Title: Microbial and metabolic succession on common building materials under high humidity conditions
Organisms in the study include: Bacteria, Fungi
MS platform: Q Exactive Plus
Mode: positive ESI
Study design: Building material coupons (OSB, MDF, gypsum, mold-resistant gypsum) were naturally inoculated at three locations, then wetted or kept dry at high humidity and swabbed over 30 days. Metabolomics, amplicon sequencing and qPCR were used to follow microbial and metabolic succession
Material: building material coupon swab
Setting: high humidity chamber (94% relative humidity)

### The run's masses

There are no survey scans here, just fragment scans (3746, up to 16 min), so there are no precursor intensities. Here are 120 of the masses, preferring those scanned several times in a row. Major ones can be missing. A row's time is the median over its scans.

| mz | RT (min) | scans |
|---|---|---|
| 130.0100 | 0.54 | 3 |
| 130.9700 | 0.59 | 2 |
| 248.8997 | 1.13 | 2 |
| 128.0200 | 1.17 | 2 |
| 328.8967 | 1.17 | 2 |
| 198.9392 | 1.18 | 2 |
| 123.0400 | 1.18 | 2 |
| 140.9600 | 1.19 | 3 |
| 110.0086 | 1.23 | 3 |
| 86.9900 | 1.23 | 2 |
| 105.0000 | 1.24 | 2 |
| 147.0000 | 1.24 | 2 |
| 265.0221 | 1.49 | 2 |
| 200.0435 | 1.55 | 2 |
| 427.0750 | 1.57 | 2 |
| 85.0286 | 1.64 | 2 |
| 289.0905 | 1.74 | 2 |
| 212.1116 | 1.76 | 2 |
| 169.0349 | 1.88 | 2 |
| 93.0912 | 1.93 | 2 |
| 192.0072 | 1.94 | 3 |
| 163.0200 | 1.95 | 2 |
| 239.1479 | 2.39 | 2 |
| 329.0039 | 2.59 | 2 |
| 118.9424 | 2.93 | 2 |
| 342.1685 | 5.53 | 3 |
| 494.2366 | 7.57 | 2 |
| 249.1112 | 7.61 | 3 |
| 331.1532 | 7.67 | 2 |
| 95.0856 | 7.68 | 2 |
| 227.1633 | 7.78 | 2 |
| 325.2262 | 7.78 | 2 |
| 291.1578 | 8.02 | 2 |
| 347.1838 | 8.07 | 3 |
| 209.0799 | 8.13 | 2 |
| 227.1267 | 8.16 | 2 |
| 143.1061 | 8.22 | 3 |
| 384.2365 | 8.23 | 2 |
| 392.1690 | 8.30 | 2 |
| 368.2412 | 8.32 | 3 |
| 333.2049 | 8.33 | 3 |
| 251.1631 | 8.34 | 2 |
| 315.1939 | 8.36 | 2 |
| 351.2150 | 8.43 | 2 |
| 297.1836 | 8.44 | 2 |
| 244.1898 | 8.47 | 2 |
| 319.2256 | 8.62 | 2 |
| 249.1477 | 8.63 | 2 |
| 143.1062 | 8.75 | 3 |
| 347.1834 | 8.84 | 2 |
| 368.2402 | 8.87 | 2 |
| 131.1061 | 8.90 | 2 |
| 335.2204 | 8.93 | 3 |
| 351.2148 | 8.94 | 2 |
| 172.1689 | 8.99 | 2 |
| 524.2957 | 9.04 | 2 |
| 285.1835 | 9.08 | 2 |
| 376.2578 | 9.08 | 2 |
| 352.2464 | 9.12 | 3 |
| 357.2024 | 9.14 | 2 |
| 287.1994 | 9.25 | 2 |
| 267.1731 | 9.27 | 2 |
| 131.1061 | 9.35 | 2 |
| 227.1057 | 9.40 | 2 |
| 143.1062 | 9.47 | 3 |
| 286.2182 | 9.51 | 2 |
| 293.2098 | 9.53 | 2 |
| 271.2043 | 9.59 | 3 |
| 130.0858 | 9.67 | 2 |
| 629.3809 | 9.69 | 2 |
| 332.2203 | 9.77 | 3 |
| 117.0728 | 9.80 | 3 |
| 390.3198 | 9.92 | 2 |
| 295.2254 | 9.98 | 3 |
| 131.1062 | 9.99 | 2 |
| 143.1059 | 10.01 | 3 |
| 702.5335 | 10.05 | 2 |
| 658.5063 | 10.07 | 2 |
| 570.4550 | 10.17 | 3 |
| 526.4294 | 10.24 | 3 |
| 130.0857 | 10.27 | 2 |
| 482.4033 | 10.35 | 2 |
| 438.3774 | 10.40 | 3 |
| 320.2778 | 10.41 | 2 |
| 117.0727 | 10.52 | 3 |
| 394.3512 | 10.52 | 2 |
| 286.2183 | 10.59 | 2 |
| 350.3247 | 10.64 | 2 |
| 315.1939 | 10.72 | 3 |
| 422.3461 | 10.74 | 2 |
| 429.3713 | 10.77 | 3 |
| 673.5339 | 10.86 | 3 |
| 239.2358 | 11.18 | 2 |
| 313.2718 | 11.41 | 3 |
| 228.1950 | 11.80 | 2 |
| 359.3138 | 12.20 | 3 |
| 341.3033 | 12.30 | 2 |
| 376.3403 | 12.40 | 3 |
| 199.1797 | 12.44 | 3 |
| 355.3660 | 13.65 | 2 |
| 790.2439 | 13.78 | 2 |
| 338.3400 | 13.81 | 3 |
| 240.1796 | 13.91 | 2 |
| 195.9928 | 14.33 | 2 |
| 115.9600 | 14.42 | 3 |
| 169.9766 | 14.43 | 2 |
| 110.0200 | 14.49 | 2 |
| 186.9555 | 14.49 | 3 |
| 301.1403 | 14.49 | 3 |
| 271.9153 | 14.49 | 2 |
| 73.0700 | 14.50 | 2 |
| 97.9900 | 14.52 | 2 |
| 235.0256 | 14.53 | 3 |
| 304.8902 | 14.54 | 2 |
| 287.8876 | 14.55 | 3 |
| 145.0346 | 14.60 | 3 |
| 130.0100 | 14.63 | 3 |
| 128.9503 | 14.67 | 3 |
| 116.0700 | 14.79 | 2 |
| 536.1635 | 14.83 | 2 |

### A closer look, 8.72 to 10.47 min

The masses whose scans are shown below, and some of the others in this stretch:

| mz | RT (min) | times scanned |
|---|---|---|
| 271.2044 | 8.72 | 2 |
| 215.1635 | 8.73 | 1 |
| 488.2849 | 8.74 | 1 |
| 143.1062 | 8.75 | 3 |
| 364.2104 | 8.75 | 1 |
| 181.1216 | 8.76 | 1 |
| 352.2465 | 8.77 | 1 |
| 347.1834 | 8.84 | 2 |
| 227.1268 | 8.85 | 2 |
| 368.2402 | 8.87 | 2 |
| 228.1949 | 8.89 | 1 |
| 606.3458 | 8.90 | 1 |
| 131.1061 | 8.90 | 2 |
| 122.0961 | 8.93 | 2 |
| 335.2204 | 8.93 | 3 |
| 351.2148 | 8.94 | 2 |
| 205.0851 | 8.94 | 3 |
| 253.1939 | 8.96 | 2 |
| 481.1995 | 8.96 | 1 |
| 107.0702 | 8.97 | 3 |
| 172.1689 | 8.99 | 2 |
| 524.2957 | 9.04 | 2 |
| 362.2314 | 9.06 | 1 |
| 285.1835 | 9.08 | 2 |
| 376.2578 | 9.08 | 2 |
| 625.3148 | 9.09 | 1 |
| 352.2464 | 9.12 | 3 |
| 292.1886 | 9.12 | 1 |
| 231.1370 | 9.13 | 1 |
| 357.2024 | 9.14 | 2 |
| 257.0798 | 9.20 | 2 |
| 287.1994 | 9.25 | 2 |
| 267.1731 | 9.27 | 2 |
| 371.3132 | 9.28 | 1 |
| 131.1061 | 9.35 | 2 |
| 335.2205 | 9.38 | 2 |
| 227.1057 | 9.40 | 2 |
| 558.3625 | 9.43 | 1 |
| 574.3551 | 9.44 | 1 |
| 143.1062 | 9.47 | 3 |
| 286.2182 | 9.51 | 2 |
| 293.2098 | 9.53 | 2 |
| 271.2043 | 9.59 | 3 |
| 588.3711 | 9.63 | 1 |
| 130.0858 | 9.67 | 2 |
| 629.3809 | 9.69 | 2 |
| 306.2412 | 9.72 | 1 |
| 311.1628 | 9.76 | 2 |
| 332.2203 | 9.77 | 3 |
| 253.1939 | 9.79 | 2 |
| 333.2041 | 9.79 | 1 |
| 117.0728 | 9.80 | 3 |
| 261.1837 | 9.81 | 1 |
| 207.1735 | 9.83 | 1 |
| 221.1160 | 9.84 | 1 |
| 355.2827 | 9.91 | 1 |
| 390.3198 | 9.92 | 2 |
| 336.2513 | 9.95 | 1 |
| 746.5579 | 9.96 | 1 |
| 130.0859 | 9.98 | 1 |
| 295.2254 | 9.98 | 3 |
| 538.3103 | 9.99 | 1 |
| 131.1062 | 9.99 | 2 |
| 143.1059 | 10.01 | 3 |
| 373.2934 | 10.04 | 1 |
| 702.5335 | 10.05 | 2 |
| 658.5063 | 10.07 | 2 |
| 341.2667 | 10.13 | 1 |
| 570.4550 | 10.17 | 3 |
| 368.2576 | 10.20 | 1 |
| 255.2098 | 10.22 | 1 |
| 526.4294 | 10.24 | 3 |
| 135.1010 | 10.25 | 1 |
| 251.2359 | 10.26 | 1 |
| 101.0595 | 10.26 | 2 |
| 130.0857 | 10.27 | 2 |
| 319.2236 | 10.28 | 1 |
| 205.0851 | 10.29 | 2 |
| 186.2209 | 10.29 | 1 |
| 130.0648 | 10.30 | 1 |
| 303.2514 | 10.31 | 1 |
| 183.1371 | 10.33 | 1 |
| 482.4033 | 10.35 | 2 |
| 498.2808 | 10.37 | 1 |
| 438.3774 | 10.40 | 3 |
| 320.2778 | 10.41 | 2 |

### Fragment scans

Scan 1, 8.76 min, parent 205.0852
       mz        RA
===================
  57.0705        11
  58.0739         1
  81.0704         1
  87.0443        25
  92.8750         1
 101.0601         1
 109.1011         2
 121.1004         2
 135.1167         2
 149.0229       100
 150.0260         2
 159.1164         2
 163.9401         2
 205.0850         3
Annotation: Composition C12H13O3+; not identified further. Confidence 1.00.
Peak assignments: 57.0705 C4H9+; 87.0443 C4H7O2+; 149.0229 C8H5O3+ (loss of C4H8); 205.0850 C12H13O3+ (precursor)

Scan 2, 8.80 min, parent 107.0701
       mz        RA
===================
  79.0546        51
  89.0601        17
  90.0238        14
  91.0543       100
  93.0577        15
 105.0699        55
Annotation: Composition C4H11O3+; not identified further. Much of the strong signal is not assigned to this ion.

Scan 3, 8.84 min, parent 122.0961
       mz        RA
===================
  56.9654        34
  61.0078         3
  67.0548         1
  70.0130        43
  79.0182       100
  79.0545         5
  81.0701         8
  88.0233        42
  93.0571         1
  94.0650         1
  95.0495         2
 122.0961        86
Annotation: Composition C8H12N+; not identified further. This scan alone may not settle the call. Much of the strong signal is not assigned to this ion.

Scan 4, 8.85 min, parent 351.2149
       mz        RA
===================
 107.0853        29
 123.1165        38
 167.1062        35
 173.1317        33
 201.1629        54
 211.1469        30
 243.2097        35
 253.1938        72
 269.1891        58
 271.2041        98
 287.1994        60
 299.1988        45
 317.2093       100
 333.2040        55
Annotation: Composition C20H31O5+; not identified further. Confidence 1.00.
Peak assignments: 107.0853 C8H11+; 123.1165 C9H15+; 167.1062 C10H15O2+; 173.1317 C13H17+; 201.1629 C15H21+; 243.2097 C18H27+; 253.1938 C19H25+; 269.1891 C19H25O+; 271.2041 C19H27O+ (loss of CH4O4); 287.1994 C19H27O2+ (loss of CH2O2 + H2O); 333.2040 C20H29O4+ (loss of H2O)

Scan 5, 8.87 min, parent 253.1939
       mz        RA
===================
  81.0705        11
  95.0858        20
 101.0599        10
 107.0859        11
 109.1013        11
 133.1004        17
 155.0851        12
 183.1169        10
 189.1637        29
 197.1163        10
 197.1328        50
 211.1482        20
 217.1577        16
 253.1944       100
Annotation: Tentative composition C19H25+. Confidence 0.85.
Peak assignments: 81.0705 C6H9+; 95.0858 C7H11+; 107.0859 C8H11+; 109.1013 C8H13+; 133.1004 C10H13+; 155.0851 C12H11+ (loss of C7H14); 183.1169 C14H15+ (loss of C5H10); 189.1637 C14H21+ (loss of C5H4); 197.1328 C15H17+ (loss of C4H8); 211.1482 C16H19+ (loss of C3H6); 253.1944 C19H25+ (precursor)

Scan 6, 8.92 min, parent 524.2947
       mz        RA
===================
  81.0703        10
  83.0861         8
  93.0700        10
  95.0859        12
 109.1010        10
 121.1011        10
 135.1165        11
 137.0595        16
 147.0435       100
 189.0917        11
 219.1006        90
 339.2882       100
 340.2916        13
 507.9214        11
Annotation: Tentatively the lipid LPS 18:1 (C24H46NO9P, [M+H]+). Confidence 0.61.
Peak assignments: 81.0703 C6H9+; 83.0861 C6H11+; 93.0700 C7H9+; 95.0859 C7H11+; 109.1010 C8H13+; 121.1011 C9H13+; 135.1165 C10H15+; 137.0595 C8H9O2+; 147.0435 C9H7O2+; 219.1006 C13H15O3+; 339.2882 C21H39O3+

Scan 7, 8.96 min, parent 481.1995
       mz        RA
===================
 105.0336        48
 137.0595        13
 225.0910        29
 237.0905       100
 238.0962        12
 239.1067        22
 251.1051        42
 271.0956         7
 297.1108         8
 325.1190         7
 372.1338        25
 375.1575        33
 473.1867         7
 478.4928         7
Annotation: Ion C31H29O5+, likely [M+H]+ of C31H28O5; structure open. Confidence 0.75.
Peak assignments: 105.0336 C7H5O+; 137.0595 C8H9O2+; 225.0910 C15H13O2+; 237.0905 C16H13O2+; 239.1067 C16H15O2+; 251.1051 C17H15O2+; 271.0956 C16H15O4+; 297.1108 C18H17O4+; 372.1338 C24H20O4+•; 375.1575 C24H23O4+

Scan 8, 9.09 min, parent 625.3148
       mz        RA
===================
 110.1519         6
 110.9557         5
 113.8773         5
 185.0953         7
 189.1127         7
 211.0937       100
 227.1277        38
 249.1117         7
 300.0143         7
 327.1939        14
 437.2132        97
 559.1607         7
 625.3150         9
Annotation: Tentative composition C30H50NaO12+.
Peak assignments: 185.0953 C13H13O+; 211.0937 C9H16NaO4+; 227.1277 C12H19O4+; 249.1117 C14H17O4+; 437.2132 C21H34NaO8+; 625.3150 C30H50NaO12+ (precursor)

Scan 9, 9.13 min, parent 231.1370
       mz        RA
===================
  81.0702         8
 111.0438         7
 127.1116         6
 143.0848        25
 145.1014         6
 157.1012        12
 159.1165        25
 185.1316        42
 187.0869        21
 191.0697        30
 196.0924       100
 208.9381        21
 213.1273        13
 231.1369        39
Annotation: Composition C15H19O2+; not identified further. Much of the strong signal is not assigned to this ion.

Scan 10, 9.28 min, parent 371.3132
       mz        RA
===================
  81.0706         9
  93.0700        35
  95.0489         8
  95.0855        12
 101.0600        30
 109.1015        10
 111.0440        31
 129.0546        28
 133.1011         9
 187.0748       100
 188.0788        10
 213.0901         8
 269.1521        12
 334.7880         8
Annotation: Composition C22H43O4+; not identified further. This scan alone may not settle the call. Confidence 0.92.
Peak assignments: 81.0706 C6H9+; 93.0700 C7H9+; 95.0489 C6H7O+; 95.0855 C7H11+; 101.0600 C5H9O2+; 109.1015 C8H13+; 111.0440 C6H7O2+; 129.0546 C6H9O3+; 133.1011 C10H13+

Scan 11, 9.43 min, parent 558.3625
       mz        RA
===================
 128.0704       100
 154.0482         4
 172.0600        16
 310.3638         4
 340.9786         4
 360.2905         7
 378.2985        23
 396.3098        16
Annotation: Ion C29H52NO9+, likely [M+H]+ of C29H51NO9; structure open. Confidence 0.99.
Peak assignments: 128.0704 C6H10NO2+; 172.0600 C7H10NO4+; 360.2905 C23H38NO2+; 378.2985 C23H40NO3+; 396.3098 C23H42NO4+

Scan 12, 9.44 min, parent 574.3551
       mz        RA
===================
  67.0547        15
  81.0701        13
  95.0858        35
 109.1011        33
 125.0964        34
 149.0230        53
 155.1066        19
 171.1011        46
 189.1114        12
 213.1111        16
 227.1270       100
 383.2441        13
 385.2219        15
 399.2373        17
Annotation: Low-mass fragments fit 155.1066 C9H15O2+, 125.0964 C8H13O+, 109.1011 C8H13+, 95.0858 C7H11+, 81.0701 C6H9+, 67.0547 C5H7+.

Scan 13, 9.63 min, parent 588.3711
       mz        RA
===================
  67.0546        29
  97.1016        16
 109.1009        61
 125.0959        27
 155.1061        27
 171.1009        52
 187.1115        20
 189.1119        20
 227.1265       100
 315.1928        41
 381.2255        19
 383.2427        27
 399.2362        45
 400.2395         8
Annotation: Tentative composition C30H54NO10+.
Peak assignments: 67.0546 C5H7+; 97.1016 C7H13+; 109.1009 C8H13+; 125.0959 C8H13O+; 155.1061 C9H15O2+; 171.1009 C9H15O3+; 187.1115 C13H15O+; 189.1119 C9H17O4+; 227.1265 C12H19O4+; 381.2255 C21H33O6+; 383.2427 C21H35O6+; 399.2362 C21H35O7+

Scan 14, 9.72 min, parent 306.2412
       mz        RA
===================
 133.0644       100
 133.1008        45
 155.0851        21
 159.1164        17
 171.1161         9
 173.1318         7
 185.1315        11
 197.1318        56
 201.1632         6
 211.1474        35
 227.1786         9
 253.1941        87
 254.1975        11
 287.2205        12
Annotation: Ion C19H32NO2+, likely [M+NH4]+ of C19H28O2; structure open. Confidence 0.97.
Peak assignments: 133.0644 C9H9O+; 133.1008 C10H13+; 155.0851 C12H11+; 159.1164 C12H15+; 173.1318 C13H17+; 201.1632 C15H21+; 211.1474 C16H19+; 227.1786 C17H23+; 253.1941 C19H25+ (loss of 2 H2O + NH3)

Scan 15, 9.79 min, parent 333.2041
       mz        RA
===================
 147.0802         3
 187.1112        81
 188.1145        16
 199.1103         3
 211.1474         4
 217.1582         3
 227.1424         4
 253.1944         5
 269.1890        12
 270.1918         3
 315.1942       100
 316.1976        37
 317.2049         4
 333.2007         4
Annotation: Tentative composition C20H29O4+. Confidence 0.78.
Peak assignments: 187.1112 C13H15O+; 211.1474 C16H19+; 227.1424 C16H19O+; 253.1944 C19H25+ (loss of CH4O4); 269.1890 C19H25O+ (loss of CH2O2 + H2O); 315.1942 C20H27O3+ (loss of H2O)

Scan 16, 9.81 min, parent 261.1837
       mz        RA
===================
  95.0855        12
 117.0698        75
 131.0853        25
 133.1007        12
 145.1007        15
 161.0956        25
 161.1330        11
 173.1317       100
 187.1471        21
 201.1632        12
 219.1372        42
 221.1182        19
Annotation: Composition C17H25O2+; not identified further. Confidence 0.99.
Peak assignments: 95.0855 C7H11+; 117.0698 C9H9+; 131.0853 C10H11+; 133.1007 C10H13+; 145.1007 C11H13+; 161.0956 C11H13O+; 161.1330 C12H17+; 173.1317 C13H17+ (loss of C4H8O2); 187.1471 C14H19+ (loss of C3H6O2); 201.1632 C15H21+ (loss of C2H4O2); 219.1372 C14H19O2+ (loss of C3H6)

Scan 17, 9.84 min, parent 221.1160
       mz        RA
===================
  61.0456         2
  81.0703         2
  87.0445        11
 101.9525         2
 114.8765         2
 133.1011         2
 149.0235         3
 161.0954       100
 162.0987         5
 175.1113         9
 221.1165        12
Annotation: Composition C13H17O3+; not identified further. Confidence 1.00.
Peak assignments: 87.0445 C4H7O2+; 161.0954 C11H13O+ (loss of C2H4O2); 175.1113 C12H15O+ (loss of CH2O2); 221.1165 C13H17O3+ (precursor)

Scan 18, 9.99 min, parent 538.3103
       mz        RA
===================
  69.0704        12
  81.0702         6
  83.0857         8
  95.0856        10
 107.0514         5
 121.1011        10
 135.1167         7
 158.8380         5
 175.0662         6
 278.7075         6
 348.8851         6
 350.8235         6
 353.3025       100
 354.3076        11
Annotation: Composition C25H49NO9P+; not identified further. Confidence 0.97.
Peak assignments: 69.0704 C5H9+; 81.0702 C6H9+; 83.0857 C6H11+; 95.0856 C7H11+; 121.1011 C9H13+; 135.1167 C10H15+; 353.3025 C22H41O3+

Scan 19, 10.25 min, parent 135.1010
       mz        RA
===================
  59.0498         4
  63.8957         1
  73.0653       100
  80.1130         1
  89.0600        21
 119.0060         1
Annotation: Likely 2-(2-Ethoxyethoxy)ethanol, CCOCCOCCO (C6H14O3, [M+H]+). Confidence 0.80.
Structure candidates for C6H14O3 [M+H]+, most likely first: 2-(2-Ethoxyethoxy)ethanol, CCOCCOCCO, p=0.80; something else, p=0.20
Peak assignments: 59.0498 C3H7O+ (loss of C3H8O2); 73.0653 C4H9O+ (loss of C2H6O2); 89.0600 C4H9O2+ (loss of C2H6O)

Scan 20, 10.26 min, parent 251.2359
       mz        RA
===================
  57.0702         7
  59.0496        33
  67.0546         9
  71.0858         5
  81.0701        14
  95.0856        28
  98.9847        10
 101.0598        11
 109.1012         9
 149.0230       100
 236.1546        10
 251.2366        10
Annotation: Tentative composition C17H31O+. Much of the strong signal is not assigned to this ion.

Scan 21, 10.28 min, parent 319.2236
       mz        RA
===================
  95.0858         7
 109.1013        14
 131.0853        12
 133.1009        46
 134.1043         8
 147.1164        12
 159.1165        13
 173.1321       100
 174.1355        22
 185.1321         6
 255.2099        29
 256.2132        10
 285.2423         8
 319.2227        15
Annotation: Low-mass fragments fit 109.1013 C8H13+, 95.0858 C7H11+.

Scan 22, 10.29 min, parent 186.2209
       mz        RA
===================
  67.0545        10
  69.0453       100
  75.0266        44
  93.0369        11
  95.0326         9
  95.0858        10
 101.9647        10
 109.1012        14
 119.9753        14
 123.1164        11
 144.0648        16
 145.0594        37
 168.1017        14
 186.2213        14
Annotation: Tentative composition C12H28N+. This scan alone may not settle the call. Much of the strong signal is not assigned to this ion.

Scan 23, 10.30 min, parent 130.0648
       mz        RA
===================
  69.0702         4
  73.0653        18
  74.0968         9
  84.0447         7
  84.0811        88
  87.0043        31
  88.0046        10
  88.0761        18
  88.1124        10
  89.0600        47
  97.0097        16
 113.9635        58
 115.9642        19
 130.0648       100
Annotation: Tentative composition C9H8N+. The call may need more than this one scan. Much of the strong signal is not assigned to this ion.

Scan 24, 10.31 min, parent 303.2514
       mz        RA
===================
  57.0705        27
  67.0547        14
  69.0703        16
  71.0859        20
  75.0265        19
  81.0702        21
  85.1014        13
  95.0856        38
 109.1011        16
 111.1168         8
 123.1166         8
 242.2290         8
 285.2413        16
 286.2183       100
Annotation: Composition C17H35O4+; not identified further. Confidence 1.00. Likely class: Glycerolipids.
Peak assignments: 57.0705 C4H9+; 67.0547 C5H7+; 69.0703 C5H9+; 71.0859 C5H11+; 81.0702 C6H9+; 85.1014 C6H13+; 95.0856 C7H11+; 109.1011 C8H13+; 111.1168 C8H15+; 123.1166 C9H15+; 285.2413 C17H33O3+ (loss of H2O)

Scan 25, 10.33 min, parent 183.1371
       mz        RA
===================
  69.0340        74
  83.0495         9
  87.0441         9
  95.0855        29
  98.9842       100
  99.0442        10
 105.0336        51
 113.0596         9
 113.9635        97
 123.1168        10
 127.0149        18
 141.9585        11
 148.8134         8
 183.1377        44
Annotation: Tentative composition C11H19O2+. Much of the strong signal is not assigned to this ion.

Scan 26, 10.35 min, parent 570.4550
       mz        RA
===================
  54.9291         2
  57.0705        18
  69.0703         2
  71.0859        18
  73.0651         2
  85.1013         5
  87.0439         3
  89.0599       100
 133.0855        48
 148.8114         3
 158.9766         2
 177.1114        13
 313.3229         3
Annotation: [M+NH4]+ of C29H60O9; a weak lead is CCCCCCCCCCCCCOCCOCCOCCOCCOCCOCCOCCOCCO or something close to it. Confidence 0.55.
Peak assignments: 57.0705 C4H9+; 71.0859 C5H11+; 85.1013 C6H13+; 89.0599 C4H9O2+; 133.0855 C6H13O3+; 177.1114 C8H17O4+

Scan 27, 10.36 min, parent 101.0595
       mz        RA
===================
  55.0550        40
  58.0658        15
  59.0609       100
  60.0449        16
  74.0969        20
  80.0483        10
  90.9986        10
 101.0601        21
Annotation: Composition C5H9O2+; not identified further. Much of the strong signal is not assigned to this ion.

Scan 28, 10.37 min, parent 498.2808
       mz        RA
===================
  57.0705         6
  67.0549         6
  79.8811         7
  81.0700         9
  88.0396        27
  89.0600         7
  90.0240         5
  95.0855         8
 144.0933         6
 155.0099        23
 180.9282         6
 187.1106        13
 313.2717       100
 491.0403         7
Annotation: Tentatively the lipid LPS 16:0 (C22H44NO9P, [M+H]+). Confidence 0.56.
Peak assignments: 57.0705 C4H9+; 67.0549 C5H7+; 81.0700 C6H9+; 88.0396 C3H6NO2+; 89.0600 C4H9O2+; 95.0855 C7H11+; 155.0099 C3H8O5P+; 187.1106 C13H15O+; 313.2717 C19H37O3+

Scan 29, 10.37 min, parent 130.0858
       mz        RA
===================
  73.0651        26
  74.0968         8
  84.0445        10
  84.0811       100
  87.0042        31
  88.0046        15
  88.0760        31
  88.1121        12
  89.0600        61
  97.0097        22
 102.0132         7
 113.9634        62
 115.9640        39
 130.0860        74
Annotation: Composition C6H12NO2+; not identified further. Confidence 1.00.
Peak assignments: 73.0651 C4H9O+ (loss of C2H3NO); 74.0968 C4H12N+ (loss of C2O2); 84.0445 C4H6NO+ (loss of C2H6O); 84.0811 C5H10N+ (loss of CH2O2); 88.0760 C4H10NO+ (loss of C2H2O); 89.0600 C4H9O2+ (loss of C2H3N); 130.0860 C6H12NO2+ (precursor)

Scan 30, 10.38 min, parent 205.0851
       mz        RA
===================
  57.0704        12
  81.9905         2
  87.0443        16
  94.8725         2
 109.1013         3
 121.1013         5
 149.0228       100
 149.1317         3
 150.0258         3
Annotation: Composition C12H13O3+; not identified further. Confidence 1.00.
Peak assignments: 57.0704 C4H9+; 87.0443 C4H7O2+; 121.1013 C9H13+ (loss of C3O3); 149.0228 C8H5O3+ (loss of C4H8)

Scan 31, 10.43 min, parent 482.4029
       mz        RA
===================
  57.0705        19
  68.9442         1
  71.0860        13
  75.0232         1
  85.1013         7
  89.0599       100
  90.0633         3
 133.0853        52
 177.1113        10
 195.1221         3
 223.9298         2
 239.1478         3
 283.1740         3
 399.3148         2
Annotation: Ion C25H56NO7+, likely [M+NH4]+ of C25H52O7; structure open. Confidence 0.98. Likely class: Organooxygen compounds.
Peak assignments: 57.0705 C4H9+; 71.0860 C5H11+; 85.1013 C6H13+

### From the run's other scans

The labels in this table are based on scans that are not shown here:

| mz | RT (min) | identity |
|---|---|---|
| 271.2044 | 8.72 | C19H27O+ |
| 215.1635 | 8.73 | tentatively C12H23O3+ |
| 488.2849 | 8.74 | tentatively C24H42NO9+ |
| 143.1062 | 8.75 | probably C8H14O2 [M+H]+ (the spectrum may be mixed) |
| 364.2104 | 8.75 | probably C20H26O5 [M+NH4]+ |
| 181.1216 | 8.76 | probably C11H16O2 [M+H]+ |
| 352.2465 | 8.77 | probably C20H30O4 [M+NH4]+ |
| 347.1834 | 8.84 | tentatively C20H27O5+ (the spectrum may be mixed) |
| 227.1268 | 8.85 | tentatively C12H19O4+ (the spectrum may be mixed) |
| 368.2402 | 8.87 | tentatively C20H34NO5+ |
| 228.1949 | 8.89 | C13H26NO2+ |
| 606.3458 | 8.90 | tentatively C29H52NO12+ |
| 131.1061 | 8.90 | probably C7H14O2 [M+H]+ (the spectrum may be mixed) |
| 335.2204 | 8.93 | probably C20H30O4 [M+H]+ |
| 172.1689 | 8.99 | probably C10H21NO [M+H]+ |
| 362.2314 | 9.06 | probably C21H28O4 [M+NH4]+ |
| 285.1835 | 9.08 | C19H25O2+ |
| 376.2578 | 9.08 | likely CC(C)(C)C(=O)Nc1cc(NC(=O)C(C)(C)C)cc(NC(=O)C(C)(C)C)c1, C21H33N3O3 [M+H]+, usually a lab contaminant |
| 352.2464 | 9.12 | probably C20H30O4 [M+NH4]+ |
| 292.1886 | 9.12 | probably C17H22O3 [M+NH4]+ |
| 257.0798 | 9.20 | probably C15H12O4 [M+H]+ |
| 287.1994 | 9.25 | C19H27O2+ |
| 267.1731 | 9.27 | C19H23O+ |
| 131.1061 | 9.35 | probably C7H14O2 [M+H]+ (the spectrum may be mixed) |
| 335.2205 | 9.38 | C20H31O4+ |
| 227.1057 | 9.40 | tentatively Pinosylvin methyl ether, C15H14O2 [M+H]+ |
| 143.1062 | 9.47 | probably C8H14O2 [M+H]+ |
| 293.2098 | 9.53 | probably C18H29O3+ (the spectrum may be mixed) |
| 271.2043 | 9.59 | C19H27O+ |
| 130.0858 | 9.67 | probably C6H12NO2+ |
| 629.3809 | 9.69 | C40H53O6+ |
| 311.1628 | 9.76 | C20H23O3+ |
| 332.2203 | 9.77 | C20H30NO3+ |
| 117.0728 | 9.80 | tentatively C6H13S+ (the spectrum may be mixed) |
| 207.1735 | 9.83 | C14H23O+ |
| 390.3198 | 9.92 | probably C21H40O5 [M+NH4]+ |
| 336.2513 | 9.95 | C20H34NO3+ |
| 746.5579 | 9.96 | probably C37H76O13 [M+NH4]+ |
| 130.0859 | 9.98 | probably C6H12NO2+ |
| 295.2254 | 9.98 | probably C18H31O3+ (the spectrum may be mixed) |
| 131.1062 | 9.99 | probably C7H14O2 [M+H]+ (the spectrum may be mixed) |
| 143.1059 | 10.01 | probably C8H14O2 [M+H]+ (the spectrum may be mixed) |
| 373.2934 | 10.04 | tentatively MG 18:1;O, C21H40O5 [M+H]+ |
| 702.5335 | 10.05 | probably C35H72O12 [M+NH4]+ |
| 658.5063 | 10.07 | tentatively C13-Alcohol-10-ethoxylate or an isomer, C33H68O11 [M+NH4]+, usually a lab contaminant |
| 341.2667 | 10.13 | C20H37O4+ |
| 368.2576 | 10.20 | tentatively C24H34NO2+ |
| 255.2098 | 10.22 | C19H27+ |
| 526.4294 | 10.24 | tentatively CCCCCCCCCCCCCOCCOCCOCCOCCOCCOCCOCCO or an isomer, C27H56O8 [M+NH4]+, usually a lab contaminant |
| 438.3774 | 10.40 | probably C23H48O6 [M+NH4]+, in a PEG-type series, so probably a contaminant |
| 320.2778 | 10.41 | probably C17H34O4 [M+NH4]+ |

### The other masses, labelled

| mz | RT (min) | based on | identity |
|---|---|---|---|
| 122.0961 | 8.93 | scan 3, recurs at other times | probably C8H12N+ (the spectrum may be mixed) (perhaps background, or a peak's tail) |
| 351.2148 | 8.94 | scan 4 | C20H31O5+ |
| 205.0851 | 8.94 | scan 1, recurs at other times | C12H13O3+ (perhaps background, or a peak's tail) |
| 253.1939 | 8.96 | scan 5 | tentatively C19H25+ |
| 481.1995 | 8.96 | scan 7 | probably C31H28O5 [M+H]+ |
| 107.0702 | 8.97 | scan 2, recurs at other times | probably C4H11O3+ (the spectrum may be mixed) (perhaps background, or a peak's tail) |
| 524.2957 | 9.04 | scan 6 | tentatively LPS 18:1, C24H46NO9P [M+H]+ |
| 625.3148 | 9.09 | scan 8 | tentatively C30H50NaO12+ |
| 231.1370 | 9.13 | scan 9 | probably C15H19O2+ (the spectrum may be mixed) |
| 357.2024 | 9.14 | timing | probably [M+Na]+ of the molecule that gives 352.2464 (C20H30O4) |
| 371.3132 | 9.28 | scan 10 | probably C22H43O4+ |
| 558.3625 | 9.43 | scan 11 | probably C29H51NO9 [M+H]+ |
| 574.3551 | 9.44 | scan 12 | no label |
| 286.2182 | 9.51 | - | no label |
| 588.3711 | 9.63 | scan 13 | tentatively C30H54NO10+ |
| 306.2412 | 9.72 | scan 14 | probably C19H28O2 [M+NH4]+ |
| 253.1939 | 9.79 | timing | probably [M+H-2H2O]+ of the molecule that gives 306.2412 (C19H28O2) |
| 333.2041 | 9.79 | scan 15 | tentatively C20H29O4+ |
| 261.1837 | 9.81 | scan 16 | C17H25O2+ |
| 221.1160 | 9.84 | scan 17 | C13H17O3+ |
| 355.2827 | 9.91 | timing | probably [M+H-H2O]+ of the molecule that gives 390.3198 (C21H40O5) |
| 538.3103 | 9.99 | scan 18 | C25H49NO9P+ |
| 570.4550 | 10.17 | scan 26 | tentatively CCCCCCCCCCCCCOCCOCCOCCOCCOCCOCCOCCOCCO or an isomer, C29H60O9 [M+NH4]+, usually a lab contaminant |
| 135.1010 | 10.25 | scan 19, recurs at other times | likely 2-(2-Ethoxyethoxy)ethanol, C6H14O3 [M+H]+, usually a lab contaminant (perhaps background, or a peak's tail) |
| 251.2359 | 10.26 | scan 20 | tentatively C17H31O+ (the spectrum may be mixed) |
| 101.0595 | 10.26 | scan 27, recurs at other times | probably C5H9O2+ (the spectrum may be mixed) (perhaps background, or a peak's tail) |
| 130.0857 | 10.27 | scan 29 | C6H12NO2+ |
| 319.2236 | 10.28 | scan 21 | no label |
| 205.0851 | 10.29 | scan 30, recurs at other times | C12H13O3+ (perhaps background, or a peak's tail) |
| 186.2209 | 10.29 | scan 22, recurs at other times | tentatively C12H28N+ (the spectrum may be mixed) (perhaps background, or a peak's tail) |
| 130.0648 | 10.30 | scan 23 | tentatively C9H8N+ (the spectrum may be mixed) |
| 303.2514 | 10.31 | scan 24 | C17H35O4+ |
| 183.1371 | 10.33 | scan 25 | tentatively C11H19O2+ (the spectrum may be mixed) |
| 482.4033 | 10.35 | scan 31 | probably C25H52O7 [M+NH4]+, in a PEG-type series, so probably a contaminant |
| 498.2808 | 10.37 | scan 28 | tentatively LPS 16:0, C22H44NO9P [M+H]+ |

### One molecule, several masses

- At 9.12 min, 2 masses probably come from one molecule, C20H30O4: 352.2464 [M+NH4]+ and 357.2024 [M+Na]+.
- At 9.72 min, 2 masses probably come from one molecule, C19H28O2: 306.2412 [M+NH4]+ and 253.1939 [M+H-2H2O]+.
- At 9.92 min, 2 masses probably come from one molecule, C21H40O5: 390.3198 [M+NH4]+ and 355.2827 [M+H-H2O]+.